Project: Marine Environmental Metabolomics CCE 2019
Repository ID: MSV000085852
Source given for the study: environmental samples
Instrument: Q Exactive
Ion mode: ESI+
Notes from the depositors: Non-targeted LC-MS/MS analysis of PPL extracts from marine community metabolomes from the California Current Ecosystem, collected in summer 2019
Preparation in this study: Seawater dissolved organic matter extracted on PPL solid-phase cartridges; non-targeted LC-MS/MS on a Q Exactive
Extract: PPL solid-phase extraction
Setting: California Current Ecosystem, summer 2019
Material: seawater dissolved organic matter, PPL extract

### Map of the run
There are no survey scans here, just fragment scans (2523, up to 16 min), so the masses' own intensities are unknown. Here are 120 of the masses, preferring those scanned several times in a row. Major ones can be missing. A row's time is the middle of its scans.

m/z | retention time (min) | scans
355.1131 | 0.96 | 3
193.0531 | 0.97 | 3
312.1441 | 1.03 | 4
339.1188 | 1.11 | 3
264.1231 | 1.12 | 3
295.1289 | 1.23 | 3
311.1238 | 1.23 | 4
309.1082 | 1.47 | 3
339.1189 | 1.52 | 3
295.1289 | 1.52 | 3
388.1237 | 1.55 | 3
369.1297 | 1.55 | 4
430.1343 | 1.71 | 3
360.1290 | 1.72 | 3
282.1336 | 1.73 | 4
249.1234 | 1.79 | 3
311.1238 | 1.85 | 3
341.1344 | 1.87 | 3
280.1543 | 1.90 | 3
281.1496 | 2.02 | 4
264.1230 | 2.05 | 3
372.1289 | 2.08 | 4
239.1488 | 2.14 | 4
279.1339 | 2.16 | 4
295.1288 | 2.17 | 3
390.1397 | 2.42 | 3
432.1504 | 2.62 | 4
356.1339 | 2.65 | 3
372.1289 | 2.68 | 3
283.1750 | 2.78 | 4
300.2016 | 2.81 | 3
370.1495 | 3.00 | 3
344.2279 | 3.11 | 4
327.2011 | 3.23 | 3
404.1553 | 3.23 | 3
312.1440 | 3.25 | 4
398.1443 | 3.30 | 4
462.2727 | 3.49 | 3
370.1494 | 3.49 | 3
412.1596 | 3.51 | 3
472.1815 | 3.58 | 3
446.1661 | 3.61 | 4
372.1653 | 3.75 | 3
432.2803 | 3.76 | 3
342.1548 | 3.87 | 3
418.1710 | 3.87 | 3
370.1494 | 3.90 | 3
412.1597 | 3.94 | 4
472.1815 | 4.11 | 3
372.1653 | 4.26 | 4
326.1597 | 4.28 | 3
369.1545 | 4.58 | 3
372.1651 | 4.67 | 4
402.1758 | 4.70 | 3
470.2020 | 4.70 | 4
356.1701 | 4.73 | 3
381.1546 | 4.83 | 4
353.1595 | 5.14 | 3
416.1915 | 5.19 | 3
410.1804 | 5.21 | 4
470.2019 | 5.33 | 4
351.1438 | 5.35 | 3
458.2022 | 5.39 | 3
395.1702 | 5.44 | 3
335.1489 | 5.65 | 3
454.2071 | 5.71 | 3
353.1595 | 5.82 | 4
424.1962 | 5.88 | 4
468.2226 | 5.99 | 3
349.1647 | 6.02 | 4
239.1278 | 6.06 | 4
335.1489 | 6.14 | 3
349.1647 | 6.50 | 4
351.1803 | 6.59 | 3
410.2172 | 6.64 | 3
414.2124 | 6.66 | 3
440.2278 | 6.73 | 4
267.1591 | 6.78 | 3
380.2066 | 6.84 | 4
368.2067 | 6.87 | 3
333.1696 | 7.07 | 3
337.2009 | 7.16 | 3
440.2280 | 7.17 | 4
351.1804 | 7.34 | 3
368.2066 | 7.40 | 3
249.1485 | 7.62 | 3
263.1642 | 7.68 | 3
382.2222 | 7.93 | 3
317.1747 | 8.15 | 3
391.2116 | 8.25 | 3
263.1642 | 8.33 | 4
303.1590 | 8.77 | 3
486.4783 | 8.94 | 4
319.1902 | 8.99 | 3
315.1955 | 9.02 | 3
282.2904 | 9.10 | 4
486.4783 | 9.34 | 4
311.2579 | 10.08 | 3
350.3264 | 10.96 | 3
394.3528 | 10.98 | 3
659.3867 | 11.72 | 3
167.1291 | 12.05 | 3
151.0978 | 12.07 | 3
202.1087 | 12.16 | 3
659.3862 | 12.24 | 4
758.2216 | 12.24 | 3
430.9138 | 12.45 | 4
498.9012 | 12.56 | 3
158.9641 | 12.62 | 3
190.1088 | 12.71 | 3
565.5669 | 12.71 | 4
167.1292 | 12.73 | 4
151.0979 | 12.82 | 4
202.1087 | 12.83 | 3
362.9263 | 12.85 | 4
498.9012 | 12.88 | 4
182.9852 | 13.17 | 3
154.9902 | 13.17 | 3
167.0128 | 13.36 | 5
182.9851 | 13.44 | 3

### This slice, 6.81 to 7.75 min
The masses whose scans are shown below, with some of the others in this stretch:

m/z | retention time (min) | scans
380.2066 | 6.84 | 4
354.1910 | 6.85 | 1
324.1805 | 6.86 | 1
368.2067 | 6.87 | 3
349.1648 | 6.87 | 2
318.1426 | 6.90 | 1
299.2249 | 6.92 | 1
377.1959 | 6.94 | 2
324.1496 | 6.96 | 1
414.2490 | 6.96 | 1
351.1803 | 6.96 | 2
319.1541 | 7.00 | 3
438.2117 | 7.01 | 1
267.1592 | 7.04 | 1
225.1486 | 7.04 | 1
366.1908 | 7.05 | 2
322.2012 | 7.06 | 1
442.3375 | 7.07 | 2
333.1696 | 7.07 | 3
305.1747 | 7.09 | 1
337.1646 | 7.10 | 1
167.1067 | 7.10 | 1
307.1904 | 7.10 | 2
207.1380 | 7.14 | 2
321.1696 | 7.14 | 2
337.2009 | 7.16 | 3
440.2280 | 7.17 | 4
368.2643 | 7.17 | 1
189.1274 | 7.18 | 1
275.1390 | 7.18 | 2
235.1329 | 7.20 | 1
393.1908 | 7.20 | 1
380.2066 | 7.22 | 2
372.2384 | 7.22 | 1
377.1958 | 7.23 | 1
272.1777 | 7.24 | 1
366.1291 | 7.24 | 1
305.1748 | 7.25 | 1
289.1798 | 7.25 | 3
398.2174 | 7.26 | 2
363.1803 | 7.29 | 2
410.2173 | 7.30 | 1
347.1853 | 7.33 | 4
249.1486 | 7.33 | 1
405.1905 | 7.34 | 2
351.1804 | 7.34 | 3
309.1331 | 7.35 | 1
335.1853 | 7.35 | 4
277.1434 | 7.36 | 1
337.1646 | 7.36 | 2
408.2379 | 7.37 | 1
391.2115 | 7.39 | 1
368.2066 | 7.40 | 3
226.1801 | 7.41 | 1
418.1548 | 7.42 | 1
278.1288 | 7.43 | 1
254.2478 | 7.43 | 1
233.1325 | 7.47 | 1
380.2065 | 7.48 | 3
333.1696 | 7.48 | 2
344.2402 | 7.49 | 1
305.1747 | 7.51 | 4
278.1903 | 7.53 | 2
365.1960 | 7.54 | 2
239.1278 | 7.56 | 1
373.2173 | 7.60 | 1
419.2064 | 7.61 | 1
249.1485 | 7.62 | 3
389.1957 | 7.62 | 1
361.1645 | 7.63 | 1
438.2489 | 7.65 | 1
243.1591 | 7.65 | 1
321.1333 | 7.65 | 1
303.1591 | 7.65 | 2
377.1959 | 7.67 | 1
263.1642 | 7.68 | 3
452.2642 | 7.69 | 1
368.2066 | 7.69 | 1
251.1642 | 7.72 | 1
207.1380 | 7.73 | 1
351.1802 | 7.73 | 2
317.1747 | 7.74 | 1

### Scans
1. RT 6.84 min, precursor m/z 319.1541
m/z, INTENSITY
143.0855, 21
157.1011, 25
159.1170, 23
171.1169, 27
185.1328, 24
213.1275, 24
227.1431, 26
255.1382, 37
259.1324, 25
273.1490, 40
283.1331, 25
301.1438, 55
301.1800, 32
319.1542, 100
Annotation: Ion formula C18H23O5+; adduct and structure open. May be an in-source fragment. (p = 1.00).
Annotated peaks:
  319.1542: C18H23O5+ (precursor)
  301.1438: C18H21O4+
  283.1331: C18H19O3+
  273.1490: C17H21O3+
  255.1382: C17H19O2+
  227.1431: C16H19O+
  213.1275: C15H17O+
  185.1328: C14H17+
  171.1169: C13H15+
  159.1170: C12H15+
  157.1011: C12H13+
  143.0855: C11H11+

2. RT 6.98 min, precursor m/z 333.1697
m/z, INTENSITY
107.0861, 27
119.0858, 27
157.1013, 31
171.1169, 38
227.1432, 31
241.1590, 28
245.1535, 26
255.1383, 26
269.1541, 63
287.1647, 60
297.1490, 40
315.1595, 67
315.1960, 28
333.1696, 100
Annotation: Ion formula C19H25O5+; adduct and structure open. (p = 1.00).
Annotated peaks:
  333.1696: C19H25O5+ (precursor)
  315.1595: C19H23O4+
  297.1490: C19H21O3+
  287.1647: C18H23O3+
  269.1541: C18H21O2+
  255.1383: C17H19O2+
  245.1535: C16H21O2+
  241.1590: C17H21O+
  227.1432: C16H19O+
  171.1169: C13H15+
  157.1013: C12H13+
  119.0858: C9H11+
  107.0861: C8H11+

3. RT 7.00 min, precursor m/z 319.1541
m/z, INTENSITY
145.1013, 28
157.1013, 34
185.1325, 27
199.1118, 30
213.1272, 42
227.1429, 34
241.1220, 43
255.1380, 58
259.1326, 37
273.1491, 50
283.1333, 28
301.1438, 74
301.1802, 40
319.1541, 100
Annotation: Ion formula C18H23O5+; adduct and structure open. (p = 1.00).
Annotated peaks:
  319.1541: C18H23O5+ (precursor)
  301.1438: C18H21O4+
  283.1333: C18H19O3+
  273.1491: C17H21O3+
  255.1380: C17H19O2+
  227.1429: C16H19O+
  199.1118: C14H15O+
  185.1325: C14H17+
  157.1013: C12H13+

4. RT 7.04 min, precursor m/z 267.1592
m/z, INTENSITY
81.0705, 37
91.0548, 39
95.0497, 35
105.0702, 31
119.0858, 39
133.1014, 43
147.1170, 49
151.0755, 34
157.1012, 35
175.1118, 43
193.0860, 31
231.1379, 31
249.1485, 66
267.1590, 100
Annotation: Ion formula C15H23O4+; adduct and structure open. (p = 1.00).
Annotated peaks:
  267.1590: C15H23O4+ (precursor)
  249.1485: C15H21O3+
  231.1379: C15H19O2+
  193.0860: C11H13O3+
  175.1118: C12H15O+
  157.1012: C12H13+
  151.0755: C9H11O2+
  147.1170: C11H15+
  119.0858: C9H11+
  105.0702: C8H9+
  95.0497: C6H7O+
  91.0548: C7H7+
  81.0705: C6H9+

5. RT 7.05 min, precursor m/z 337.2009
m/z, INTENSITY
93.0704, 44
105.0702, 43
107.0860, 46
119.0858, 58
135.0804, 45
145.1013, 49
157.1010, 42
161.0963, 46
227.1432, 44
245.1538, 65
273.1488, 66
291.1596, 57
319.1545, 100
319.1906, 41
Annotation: C19H29O5+; most likely C19H28O5 as [M+H]+. No structure assigned. (p = 0.77).
Annotated peaks:
  319.1906: C19H27O4+
  291.1596: C17H23O4+
  273.1488: C17H21O3+
  245.1538: C16H21O2+
  227.1432: C16H19O+
  161.0963: C11H13O+
  157.1010: C12H13+
  135.0804: C9H11O+
  119.0858: C9H11+
  107.0860: C8H11+
  105.0702: C8H9+
  93.0704: C7H9+

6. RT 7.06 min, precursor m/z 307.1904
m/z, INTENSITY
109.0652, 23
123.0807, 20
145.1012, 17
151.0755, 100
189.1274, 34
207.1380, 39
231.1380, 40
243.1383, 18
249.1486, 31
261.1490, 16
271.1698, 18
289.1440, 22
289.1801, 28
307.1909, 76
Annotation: Ion formula C18H27O4+; adduct and structure open. (p = 1.00).
Annotated peaks:
  307.1909: C18H27O4+ (precursor)
  289.1801: C18H25O3+
  271.1698: C18H23O2+
  261.1490: C16H21O3+
  249.1486: C15H21O3+
  243.1383: C16H19O2+
  231.1380: C15H19O2+
  207.1380: C13H19O2+
  189.1274: C13H17O+
  151.0755: C9H11O2+
  123.0807: C8H11O+
  109.0652: C7H9O+

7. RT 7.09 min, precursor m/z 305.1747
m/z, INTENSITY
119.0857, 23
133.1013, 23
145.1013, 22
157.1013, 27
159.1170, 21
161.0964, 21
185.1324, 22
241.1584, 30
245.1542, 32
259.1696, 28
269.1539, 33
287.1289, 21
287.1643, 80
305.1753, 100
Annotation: Ion formula C18H25O4+; adduct and structure open. (p = 1.00).
Annotated peaks:
  305.1753: C18H25O4+ (precursor)
  287.1643: C18H23O3+
  269.1539: C18H21O2+
  259.1696: C17H23O2+
  245.1542: C16H21O2+
  185.1324: C14H17+
  161.0964: C11H13O+
  159.1170: C12H15+
  157.1013: C12H13+
  119.0857: C9H11+

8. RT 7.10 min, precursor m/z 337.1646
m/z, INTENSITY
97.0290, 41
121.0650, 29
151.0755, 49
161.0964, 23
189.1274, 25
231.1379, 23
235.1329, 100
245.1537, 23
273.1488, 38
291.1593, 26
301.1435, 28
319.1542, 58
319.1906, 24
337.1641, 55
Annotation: Ion formula C18H25O6+; adduct and structure open. (p = 1.00).
Annotated peaks:
  337.1641: C18H25O6+ (precursor)
  319.1542: C18H23O5+
  291.1593: C17H23O4+
  273.1488: C17H21O3+
  245.1537: C16H21O2+
  235.1329: C14H19O3+
  231.1379: C15H19O2+
  189.1274: C13H17O+
  161.0964: C11H13O+
  151.0755: C9H11O2+
  121.0650: C8H9O+
  97.0290: C5H5O2+

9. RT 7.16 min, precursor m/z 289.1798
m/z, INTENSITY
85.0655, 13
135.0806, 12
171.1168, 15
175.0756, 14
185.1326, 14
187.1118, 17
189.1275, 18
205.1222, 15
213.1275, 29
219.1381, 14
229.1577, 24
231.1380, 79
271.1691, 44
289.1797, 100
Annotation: Ion formula C18H25O3+; adduct and structure open. (p = 1.00).
Annotated peaks:
  289.1797: C18H25O3+ (precursor)
  231.1380: C15H19O2+
  219.1381: C14H19O2+
  213.1275: C15H17O+
  205.1222: C13H17O2+
  189.1275: C13H17O+
  187.1118: C13H15O+
  185.1326: C14H17+
  175.0756: C11H11O2+
  171.1168: C13H15+
  135.0806: C9H11O+
  85.0655: C5H9O+

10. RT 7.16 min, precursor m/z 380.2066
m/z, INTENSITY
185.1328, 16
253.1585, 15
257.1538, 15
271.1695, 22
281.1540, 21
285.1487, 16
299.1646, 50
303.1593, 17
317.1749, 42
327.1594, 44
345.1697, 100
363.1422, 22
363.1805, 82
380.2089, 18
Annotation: C20H30NO6+; most likely C20H26O6 as [M+NH4]+. No structure assigned. (p = 0.96).
Annotated peaks:
  380.2089: C20H30NO6+ (precursor)
  363.1805: C20H27O6+
  327.1594: C20H23O4+
  317.1749: C19H25O4+
  303.1593: C18H23O4+
  299.1646: C19H23O3+
  285.1487: C18H21O3+
  281.1540: C19H21O2+
  271.1695: C18H23O2+
  257.1538: C17H21O2+
  185.1328: C14H17+

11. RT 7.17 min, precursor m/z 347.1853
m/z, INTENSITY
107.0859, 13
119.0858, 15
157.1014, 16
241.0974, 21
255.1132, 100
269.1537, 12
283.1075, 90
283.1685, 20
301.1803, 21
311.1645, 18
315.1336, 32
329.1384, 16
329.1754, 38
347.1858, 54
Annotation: Ion formula C20H27O5+; adduct and structure open.

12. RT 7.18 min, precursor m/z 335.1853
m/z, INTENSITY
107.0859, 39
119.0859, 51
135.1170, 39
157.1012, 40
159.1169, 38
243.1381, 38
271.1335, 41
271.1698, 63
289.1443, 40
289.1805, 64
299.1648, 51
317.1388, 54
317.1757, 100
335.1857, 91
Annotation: Ion formula C19H27O5+; adduct and structure open. (p = 1.00).
Annotated peaks:
  335.1857: C19H27O5+ (precursor)
  317.1757: C19H25O4+
  299.1648: C19H23O3+
  289.1805: C18H25O3+
  289.1443: C17H21O4+
  271.1698: C18H23O2+
  271.1335: C17H19O3+
  243.1381: C16H19O2+
  159.1169: C12H15+
  157.1012: C12H13+
  135.1170: C10H15+
  119.0859: C9H11+
  107.0859: C8H11+

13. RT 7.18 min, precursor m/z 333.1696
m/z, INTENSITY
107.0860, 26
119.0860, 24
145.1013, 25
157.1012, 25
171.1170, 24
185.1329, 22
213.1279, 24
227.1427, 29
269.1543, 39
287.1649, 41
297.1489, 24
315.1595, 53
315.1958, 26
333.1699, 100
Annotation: Ion formula C19H25O5+; adduct and structure open. (p = 1.00).
Annotated peaks:
  333.1699: C19H25O5+ (precursor)
  315.1595: C19H23O4+
  297.1489: C19H21O3+
  287.1649: C18H23O3+
  269.1543: C18H21O2+
  213.1279: C15H17O+
  185.1329: C14H17+
  171.1170: C13H15+
  157.1012: C12H13+
  119.0860: C9H11+
  107.0860: C8H11+

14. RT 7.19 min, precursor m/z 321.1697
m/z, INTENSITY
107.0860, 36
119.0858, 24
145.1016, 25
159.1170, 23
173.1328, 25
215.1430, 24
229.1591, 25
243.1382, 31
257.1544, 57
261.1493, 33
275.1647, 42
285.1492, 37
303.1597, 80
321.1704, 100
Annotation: Ion formula C18H25O5+; adduct and structure open. (p = 1.00).
Annotated peaks:
  321.1704: C18H25O5+ (precursor)
  303.1597: C18H23O4+
  285.1492: C18H21O3+
  275.1647: C17H23O3+
  261.1493: C16H21O3+
  257.1544: C17H21O2+
  243.1382: C16H19O2+
  229.1591: C16H21O+
  215.1430: C15H19O+
  173.1328: C13H17+
  159.1170: C12H15+
  119.0858: C9H11+
  107.0860: C8H11+

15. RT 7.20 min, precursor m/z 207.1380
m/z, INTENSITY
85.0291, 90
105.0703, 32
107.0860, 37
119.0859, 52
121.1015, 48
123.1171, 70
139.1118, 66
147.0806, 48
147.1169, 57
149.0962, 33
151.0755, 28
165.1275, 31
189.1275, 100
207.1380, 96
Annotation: Ion formula C13H19O2+; adduct and structure open. (p = 0.99).
Annotated peaks:
  207.1380: C13H19O2+ (precursor)
  189.1275: C13H17O+
  165.1275: C11H17O+
  151.0755: C9H11O2+
  149.0962: C10H13O+
  147.1169: C11H15+
  147.0806: C10H11O+
  139.1118: C9H15O+
  123.1171: C9H15+
  119.0859: C9H11+
  107.0860: C8H11+
  105.0703: C8H9+
  85.0291: C4H5O2+
Candidates for C13H18O2 [M+H]+, with the chance of each:
  CC1=C(C(=O)C=CCO)C(C)(C)CC=C1 0.08
  CC(=O)C=C(O)C1=C(C)C=CCC1(C)C 0.08
  something else 0.84

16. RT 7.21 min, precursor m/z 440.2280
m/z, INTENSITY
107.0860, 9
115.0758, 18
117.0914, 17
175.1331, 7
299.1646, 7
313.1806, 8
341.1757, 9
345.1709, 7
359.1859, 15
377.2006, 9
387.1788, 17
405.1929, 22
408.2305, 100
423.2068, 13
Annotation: C22H34NO8+; most likely C22H30O8 as [M+NH4]+. No structure assigned.

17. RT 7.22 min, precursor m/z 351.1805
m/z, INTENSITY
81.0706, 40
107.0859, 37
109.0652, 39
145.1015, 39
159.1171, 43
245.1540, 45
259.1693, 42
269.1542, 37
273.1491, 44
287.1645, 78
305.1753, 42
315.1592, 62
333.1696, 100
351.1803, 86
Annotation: C19H27O6+; most likely C19H26O6 as [M+H]+. No structure assigned. (p = 0.93).
Annotated peaks:
  351.1803: C19H27O6+ (precursor)
  305.1753: C18H25O4+
  287.1645: C18H23O3+
  273.1491: C17H21O3+
  269.1542: C18H21O2+
  259.1693: C17H23O2+
  245.1540: C16H21O2+
  159.1171: C12H15+
  109.0652: C7H9O+
  107.0859: C8H11+
  81.0706: C6H9+

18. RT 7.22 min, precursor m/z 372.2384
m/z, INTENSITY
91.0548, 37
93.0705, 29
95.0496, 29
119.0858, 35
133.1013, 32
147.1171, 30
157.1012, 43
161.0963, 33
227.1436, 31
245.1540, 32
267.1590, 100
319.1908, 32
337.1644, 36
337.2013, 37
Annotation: C19H34NO6+; most likely C19H30O6 as [M+NH4]+. No structure assigned. (p = 0.98).
Annotated peaks:
  337.2013: C19H29O5+
  319.1908: C19H27O4+
  245.1540: C16H21O2+
  227.1436: C16H19O+
  161.0963: C11H13O+
  157.1012: C12H13+
  147.1171: C11H15+
  119.0858: C9H11+
  95.0496: C6H7O+
  93.0705: C7H9+
  91.0548: C7H7+

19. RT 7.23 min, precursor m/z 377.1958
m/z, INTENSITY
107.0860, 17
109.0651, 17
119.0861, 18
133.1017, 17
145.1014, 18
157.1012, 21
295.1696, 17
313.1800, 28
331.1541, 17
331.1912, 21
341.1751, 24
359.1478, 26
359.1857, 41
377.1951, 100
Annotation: C21H29O6+; most likely C21H28O6 as [M+H]+. No structure assigned. (p = 0.93).
Annotated peaks:
  377.1951: C21H29O6+ (precursor)
  359.1857: C21H27O5+
  341.1751: C21H25O4+
  331.1912: C20H27O4+
  295.1696: C20H23O2+
  157.1012: C12H13+
  119.0861: C9H11+
  109.0651: C7H9O+
  107.0860: C8H11+

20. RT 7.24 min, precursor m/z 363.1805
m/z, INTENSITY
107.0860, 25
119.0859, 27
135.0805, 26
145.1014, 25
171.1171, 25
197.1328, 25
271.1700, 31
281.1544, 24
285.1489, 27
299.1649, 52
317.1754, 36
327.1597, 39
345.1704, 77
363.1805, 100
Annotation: Ion formula C20H27O6+; adduct and structure open. (p = 1.00).
Annotated peaks:
  363.1805: C20H27O6+ (precursor)
  345.1704: C20H25O5+
  327.1597: C20H23O4+
  317.1754: C19H25O4+
  299.1649: C19H23O3+
  285.1489: C18H21O3+
  281.1544: C19H21O2+
  271.1700: C18H23O2+
  197.1328: C15H17+
  171.1171: C13H15+
  135.0805: C9H11O+
  119.0859: C9H11+
  107.0860: C8H11+

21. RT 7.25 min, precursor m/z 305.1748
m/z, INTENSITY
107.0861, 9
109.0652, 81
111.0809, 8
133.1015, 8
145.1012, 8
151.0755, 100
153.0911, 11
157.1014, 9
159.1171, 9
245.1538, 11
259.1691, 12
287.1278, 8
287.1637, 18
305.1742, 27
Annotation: Ion formula C18H25O4+; adduct and structure open. (p = 1.00).
Annotated peaks:
  305.1742: C18H25O4+ (precursor)
  245.1538: C16H21O2+
  159.1171: C12H15+
  157.1014: C12H13+
  153.0911: C9H13O2+
  151.0755: C9H11O2+
  111.0809: C7H11O+
  109.0652: C7H9O+
  107.0861: C8H11+

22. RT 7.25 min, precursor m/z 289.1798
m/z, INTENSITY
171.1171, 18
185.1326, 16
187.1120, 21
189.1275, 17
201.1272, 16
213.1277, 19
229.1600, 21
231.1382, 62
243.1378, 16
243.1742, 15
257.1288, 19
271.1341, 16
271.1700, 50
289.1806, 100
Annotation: Ion formula C18H25O3+; adduct and structure open. (p = 1.00).
Annotated peaks:
  289.1806: C18H25O3+ (precursor)
  271.1700: C18H23O2+
  231.1382: C15H19O2+
  229.1600: C16H21O+
  213.1277: C15H17O+
  201.1272: C14H17O+
  189.1275: C13H17O+
  187.1120: C13H15O+
  185.1326: C14H17+
  171.1171: C13H15+

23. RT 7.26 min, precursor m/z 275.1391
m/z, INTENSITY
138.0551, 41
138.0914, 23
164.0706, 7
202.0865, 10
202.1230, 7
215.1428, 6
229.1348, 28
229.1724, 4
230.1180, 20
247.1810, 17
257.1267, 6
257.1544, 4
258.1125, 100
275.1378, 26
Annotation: C15H19N2O3+; most likely C15H18N2O3 as [M+H]+. No structure assigned. (p = 0.83).
Annotated peaks:
  275.1378: C15H19N2O3+ (precursor)
  258.1125: C15H16NO3+
  230.1180: C14H16NO2+
  229.1348: C14H17N2O+
  202.1230: C13H16NO+
  202.0865: C12H12NO2+
  164.0706: C9H10NO2+
  138.0914: C8H12NO+
  138.0551: C7H8NO2+

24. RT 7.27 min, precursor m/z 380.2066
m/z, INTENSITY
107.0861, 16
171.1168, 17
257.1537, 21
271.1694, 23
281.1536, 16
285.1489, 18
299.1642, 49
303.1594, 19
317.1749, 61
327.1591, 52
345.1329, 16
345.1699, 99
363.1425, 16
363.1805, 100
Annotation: C20H30NO6+; most likely C20H26O6 as [M+NH4]+. No structure assigned.

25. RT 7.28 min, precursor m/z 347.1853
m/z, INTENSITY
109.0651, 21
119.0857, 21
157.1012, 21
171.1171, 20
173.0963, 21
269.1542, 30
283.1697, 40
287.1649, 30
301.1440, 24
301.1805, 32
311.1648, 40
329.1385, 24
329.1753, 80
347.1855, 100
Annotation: Ion formula C20H27O5+; adduct and structure open. (p = 1.00).
Annotated peaks:
  347.1855: C20H27O5+ (precursor)
  329.1753: C20H25O4+
  311.1648: C20H23O3+
  301.1805: C19H25O3+
  301.1440: C18H21O4+
  287.1649: C18H23O3+
  283.1697: C19H23O2+
  269.1542: C18H21O2+
  173.0963: C12H13O+
  171.1171: C13H15+
  157.1012: C12H13+
  119.0857: C9H11+
  109.0651: C7H9O+

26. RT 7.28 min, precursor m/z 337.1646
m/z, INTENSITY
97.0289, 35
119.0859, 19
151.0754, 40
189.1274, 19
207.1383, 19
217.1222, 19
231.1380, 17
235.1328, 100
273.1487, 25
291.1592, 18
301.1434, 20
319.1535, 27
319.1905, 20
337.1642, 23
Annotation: Ion formula C18H25O6+; adduct and structure open. (p = 1.00).
Annotated peaks:
  337.1642: C18H25O6+ (precursor)
  291.1592: C17H23O4+
  273.1487: C17H21O3+
  231.1380: C15H19O2+
  217.1222: C14H17O2+
  207.1383: C13H19O2+
  189.1274: C13H17O+
  151.0754: C9H11O2+
  119.0859: C9H11+
  97.0289: C5H5O2+

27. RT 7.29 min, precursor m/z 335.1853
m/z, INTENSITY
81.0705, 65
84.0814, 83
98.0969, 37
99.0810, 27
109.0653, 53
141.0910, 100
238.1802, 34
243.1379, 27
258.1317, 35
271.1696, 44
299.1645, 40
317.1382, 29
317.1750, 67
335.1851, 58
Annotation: Precursor loses H2O to 317.1750, 2 H2O to 299.1645, CH2O2 + H2O to 271.1696. Small ions: 109.0653 C7H9O+, 99.0810 C6H11O+, 98.0969 C6H12N+, 84.0814 C5H10N+, 81.0705 C6H9+. No confident formula. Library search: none.

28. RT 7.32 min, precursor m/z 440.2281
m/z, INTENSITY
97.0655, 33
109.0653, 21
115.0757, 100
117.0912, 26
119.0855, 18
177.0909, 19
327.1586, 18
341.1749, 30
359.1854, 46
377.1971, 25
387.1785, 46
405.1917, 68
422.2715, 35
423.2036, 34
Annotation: C22H34NO8+; most likely C22H30O8 as [M+NH4]+. No structure assigned. (p = 0.97).
Annotated peaks:
  423.2036: C22H31O8+
  405.1917: C22H29O7+
  377.1971: C21H29O6+
  177.0909: C11H13O2+
  119.0855: C9H11+
  117.0912: C6H13O2+
  115.0757: C6H11O2+
  109.0653: C7H9O+
  97.0655: C6H9O+

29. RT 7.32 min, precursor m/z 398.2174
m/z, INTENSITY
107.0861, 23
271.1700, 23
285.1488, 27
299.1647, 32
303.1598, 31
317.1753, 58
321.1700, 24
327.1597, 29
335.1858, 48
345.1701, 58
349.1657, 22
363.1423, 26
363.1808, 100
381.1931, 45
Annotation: C20H32NO7+; most likely C20H28O7 as [M+NH4]+. No structure assigned. (p = 0.97).
Annotated peaks:
  381.1931: C20H29O7+
  363.1808: C20H27O6+
  349.1657: C19H25O6+
  345.1701: C20H25O5+
  335.1858: C19H27O5+
  327.1597: C20H23O4+
  321.1700: C18H25O5+
  317.1753: C19H25O4+
  303.1598: C18H23O4+
  299.1647: C19H23O3+
  285.1488: C18H21O3+
  271.1700: C18H23O2+
  107.0861: C8H11+

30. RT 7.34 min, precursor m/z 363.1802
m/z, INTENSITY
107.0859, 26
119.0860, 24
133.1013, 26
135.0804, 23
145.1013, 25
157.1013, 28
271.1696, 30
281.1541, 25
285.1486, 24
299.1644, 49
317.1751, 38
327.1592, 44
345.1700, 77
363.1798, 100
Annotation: C20H27O6+; most likely C20H26O6 as [M+H]+. No structure assigned. (p = 0.93).
Annotated peaks:
  363.1798: C20H27O6+ (precursor)
  345.1700: C20H25O5+
  317.1751: C19H25O4+
  299.1644: C19H23O3+
  281.1541: C19H21O2+
  271.1696: C18H23O2+
  157.1013: C12H13+
  135.0804: C9H11O+
  119.0860: C9H11+
  107.0859: C8H11+

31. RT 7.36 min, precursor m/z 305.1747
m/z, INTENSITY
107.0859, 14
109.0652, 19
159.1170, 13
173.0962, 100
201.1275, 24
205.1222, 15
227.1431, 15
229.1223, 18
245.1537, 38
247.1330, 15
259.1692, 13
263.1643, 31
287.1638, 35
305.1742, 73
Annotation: Ion formula C18H25O4+; adduct and structure open. (p = 1.00).
Annotated peaks:
  305.1742: C18H25O4+ (precursor)
  263.1643: C16H23O3+
  247.1330: C15H19O3+
  245.1537: C16H21O2+
  229.1223: C15H17O2+
  227.1431: C16H19O+
  205.1222: C13H17O2+
  201.1275: C14H17O+
  173.0962: C12H13O+
  159.1170: C12H15+
  109.0652: C7H9O+
  107.0859: C8H11+

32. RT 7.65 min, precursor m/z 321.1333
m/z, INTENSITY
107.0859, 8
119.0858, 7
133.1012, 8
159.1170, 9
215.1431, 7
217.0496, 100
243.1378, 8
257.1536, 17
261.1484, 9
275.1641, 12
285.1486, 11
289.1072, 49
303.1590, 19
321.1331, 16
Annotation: C17H21O6+; most likely C17H20O6 as [M+H]+. No structure assigned. (p = 0.95).
Annotated peaks:
  321.1331: C17H21O6+ (precursor)
  289.1072: C16H17O5+
  217.0496: C12H9O4+
  215.1431: C15H19O+
  159.1170: C12H15+
  119.0858: C9H11+
  107.0859: C8H11+

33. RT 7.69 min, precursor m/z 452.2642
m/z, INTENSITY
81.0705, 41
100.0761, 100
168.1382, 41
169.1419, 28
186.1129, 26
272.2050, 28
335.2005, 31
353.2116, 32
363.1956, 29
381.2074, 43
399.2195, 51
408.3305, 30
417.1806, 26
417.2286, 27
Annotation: Ion formula C24H38NO7+; adduct and structure open. (p = 0.93).
Annotated peaks:
  417.2286: C24H33O6+
  381.2074: C24H29O4+
  353.2116: C23H29O3+
  186.1129: C9H16NO3+
  168.1382: C10H18NO+
  81.0705: C6H9+

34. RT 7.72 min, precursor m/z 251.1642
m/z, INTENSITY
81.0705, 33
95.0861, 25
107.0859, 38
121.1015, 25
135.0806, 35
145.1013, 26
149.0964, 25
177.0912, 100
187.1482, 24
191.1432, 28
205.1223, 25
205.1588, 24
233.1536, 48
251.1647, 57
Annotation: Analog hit: artemisinin | CC1CCC2C(C)C(=O)OC3OC4(C)CCC1C32OO4 | [M+H-H2O]+ | delta -13.9793 | +H2 -O. Ion formula C15H23O3+. The formula is firmer than the structure.
Annotated peaks:
  251.1647: C15H23O3+ (precursor)
  233.1536: C15H21O2+
  205.1588: C14H21O+
  205.1223: C13H17O2+
  191.1432: C13H19O+
  187.1482: C14H19+
  177.0912: C11H13O2+
  149.0964: C10H13O+
  135.0806: C9H11O+
  107.0859: C8H11+
  95.0861: C7H11+
  81.0705: C6H9+

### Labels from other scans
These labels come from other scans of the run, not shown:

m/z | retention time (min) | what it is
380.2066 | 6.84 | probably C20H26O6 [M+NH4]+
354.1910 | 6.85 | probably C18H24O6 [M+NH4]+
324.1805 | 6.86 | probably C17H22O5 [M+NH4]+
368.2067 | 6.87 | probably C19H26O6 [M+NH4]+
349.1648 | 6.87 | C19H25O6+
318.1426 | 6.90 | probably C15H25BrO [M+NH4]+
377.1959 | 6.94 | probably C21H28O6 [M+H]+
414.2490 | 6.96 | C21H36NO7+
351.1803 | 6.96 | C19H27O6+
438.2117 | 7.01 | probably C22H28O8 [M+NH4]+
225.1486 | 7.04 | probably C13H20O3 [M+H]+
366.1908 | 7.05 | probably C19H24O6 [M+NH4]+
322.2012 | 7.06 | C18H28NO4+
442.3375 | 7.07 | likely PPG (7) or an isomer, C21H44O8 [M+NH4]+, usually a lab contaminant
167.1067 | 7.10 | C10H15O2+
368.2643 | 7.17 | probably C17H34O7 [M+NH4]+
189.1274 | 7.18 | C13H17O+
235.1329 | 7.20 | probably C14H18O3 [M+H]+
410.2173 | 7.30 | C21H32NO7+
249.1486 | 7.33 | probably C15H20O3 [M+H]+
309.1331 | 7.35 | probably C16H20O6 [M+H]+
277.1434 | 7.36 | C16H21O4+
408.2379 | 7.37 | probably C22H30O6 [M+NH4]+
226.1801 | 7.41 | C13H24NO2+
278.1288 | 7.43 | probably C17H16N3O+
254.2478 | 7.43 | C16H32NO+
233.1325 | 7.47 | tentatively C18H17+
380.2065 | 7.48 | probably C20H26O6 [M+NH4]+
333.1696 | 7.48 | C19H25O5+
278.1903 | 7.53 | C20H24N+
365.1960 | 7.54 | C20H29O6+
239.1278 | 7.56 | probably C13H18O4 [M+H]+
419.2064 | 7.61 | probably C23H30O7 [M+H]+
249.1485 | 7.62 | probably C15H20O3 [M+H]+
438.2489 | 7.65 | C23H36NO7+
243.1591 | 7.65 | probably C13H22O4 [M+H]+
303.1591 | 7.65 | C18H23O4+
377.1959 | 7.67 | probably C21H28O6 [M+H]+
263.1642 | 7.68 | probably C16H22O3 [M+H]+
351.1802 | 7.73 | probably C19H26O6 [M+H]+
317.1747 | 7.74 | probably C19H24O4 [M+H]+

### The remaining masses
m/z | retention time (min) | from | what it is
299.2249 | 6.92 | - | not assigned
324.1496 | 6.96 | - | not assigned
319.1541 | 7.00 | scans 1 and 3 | C18H23O5+
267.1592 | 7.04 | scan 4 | C15H23O4+
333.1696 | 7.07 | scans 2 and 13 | C19H25O5+
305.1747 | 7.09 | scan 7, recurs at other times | C18H25O4+ (perhaps background, or a peak's tail)
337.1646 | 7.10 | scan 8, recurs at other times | C18H25O6+ (perhaps background, or a peak's tail)
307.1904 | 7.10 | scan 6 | C18H27O4+
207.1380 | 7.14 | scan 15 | C13H19O2+
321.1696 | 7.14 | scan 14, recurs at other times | C18H25O5+ (perhaps background, or a peak's tail)
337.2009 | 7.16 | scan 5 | probably C19H28O5 [M+H]+
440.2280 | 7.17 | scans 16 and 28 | probably C22H30O8 [M+NH4]+
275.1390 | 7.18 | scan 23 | probably C15H18N2O3 [M+H]+
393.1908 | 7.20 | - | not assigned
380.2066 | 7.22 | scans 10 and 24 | probably C20H26O6 [M+NH4]+
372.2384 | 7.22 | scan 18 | probably C19H30O6 [M+NH4]+
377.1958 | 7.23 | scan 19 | probably C21H28O6 [M+H]+
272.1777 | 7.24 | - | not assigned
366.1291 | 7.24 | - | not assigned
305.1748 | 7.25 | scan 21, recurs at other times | C18H25O4+ (perhaps background, or a peak's tail)
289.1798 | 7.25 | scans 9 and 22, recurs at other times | C18H25O3+ (perhaps background, or a peak's tail)
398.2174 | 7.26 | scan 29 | probably C20H28O7 [M+NH4]+
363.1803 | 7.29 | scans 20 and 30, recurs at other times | probably C20H26O6 [M+H]+ (perhaps background, or a peak's tail)
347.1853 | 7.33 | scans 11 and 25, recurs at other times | probably C20H27O5+ (perhaps background, or a peak's tail)
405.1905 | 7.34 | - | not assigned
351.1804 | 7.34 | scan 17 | probably C19H26O6 [M+H]+
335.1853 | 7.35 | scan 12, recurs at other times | C19H27O5+ (perhaps background, or a peak's tail)
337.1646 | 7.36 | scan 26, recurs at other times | C18H25O6+ (perhaps background, or a peak's tail)
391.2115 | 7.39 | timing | probably [M+H]+ of the molecule that gives 408.2379 (C22H30O6)
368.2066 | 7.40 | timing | probably [M+NH4]+ of the molecule that gives 351.1804 (C19H26O6)
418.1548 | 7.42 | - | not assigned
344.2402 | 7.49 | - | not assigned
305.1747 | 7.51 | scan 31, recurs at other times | C18H25O4+ (perhaps background, or a peak's tail)
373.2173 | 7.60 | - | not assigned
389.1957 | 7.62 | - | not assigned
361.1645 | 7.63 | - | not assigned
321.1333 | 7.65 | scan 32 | probably C17H20O6 [M+H]+
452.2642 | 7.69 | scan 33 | C24H38NO7+
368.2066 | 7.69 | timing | probably [M+NH4]+ of the molecule that gives 351.1802 (C19H26O6)
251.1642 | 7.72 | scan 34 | C15H23O3+
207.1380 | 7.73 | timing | probably [M+H-2H2O]+ of the molecule that gives 243.1591 (C13H22O4)

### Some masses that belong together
- At 7.34 min, 2 masses probably come from one molecule, C19H26O6: 351.1804 [M+H]+ and 368.2066 [M+NH4]+.
- At 7.37 min, 2 masses probably come from one molecule, C22H30O6: 408.2379 [M+NH4]+ and 391.2115 [M+H]+.
- At 7.65 min, 2 masses probably come from one molecule, C13H22O4: 243.1591 [M+H]+ and 207.1380 [M+H-2H2O]+.
- At 7.73 min, 2 masses probably come from one molecule, C19H26O6: 351.1802 [M+H]+ and 368.2066 [M+NH4]+.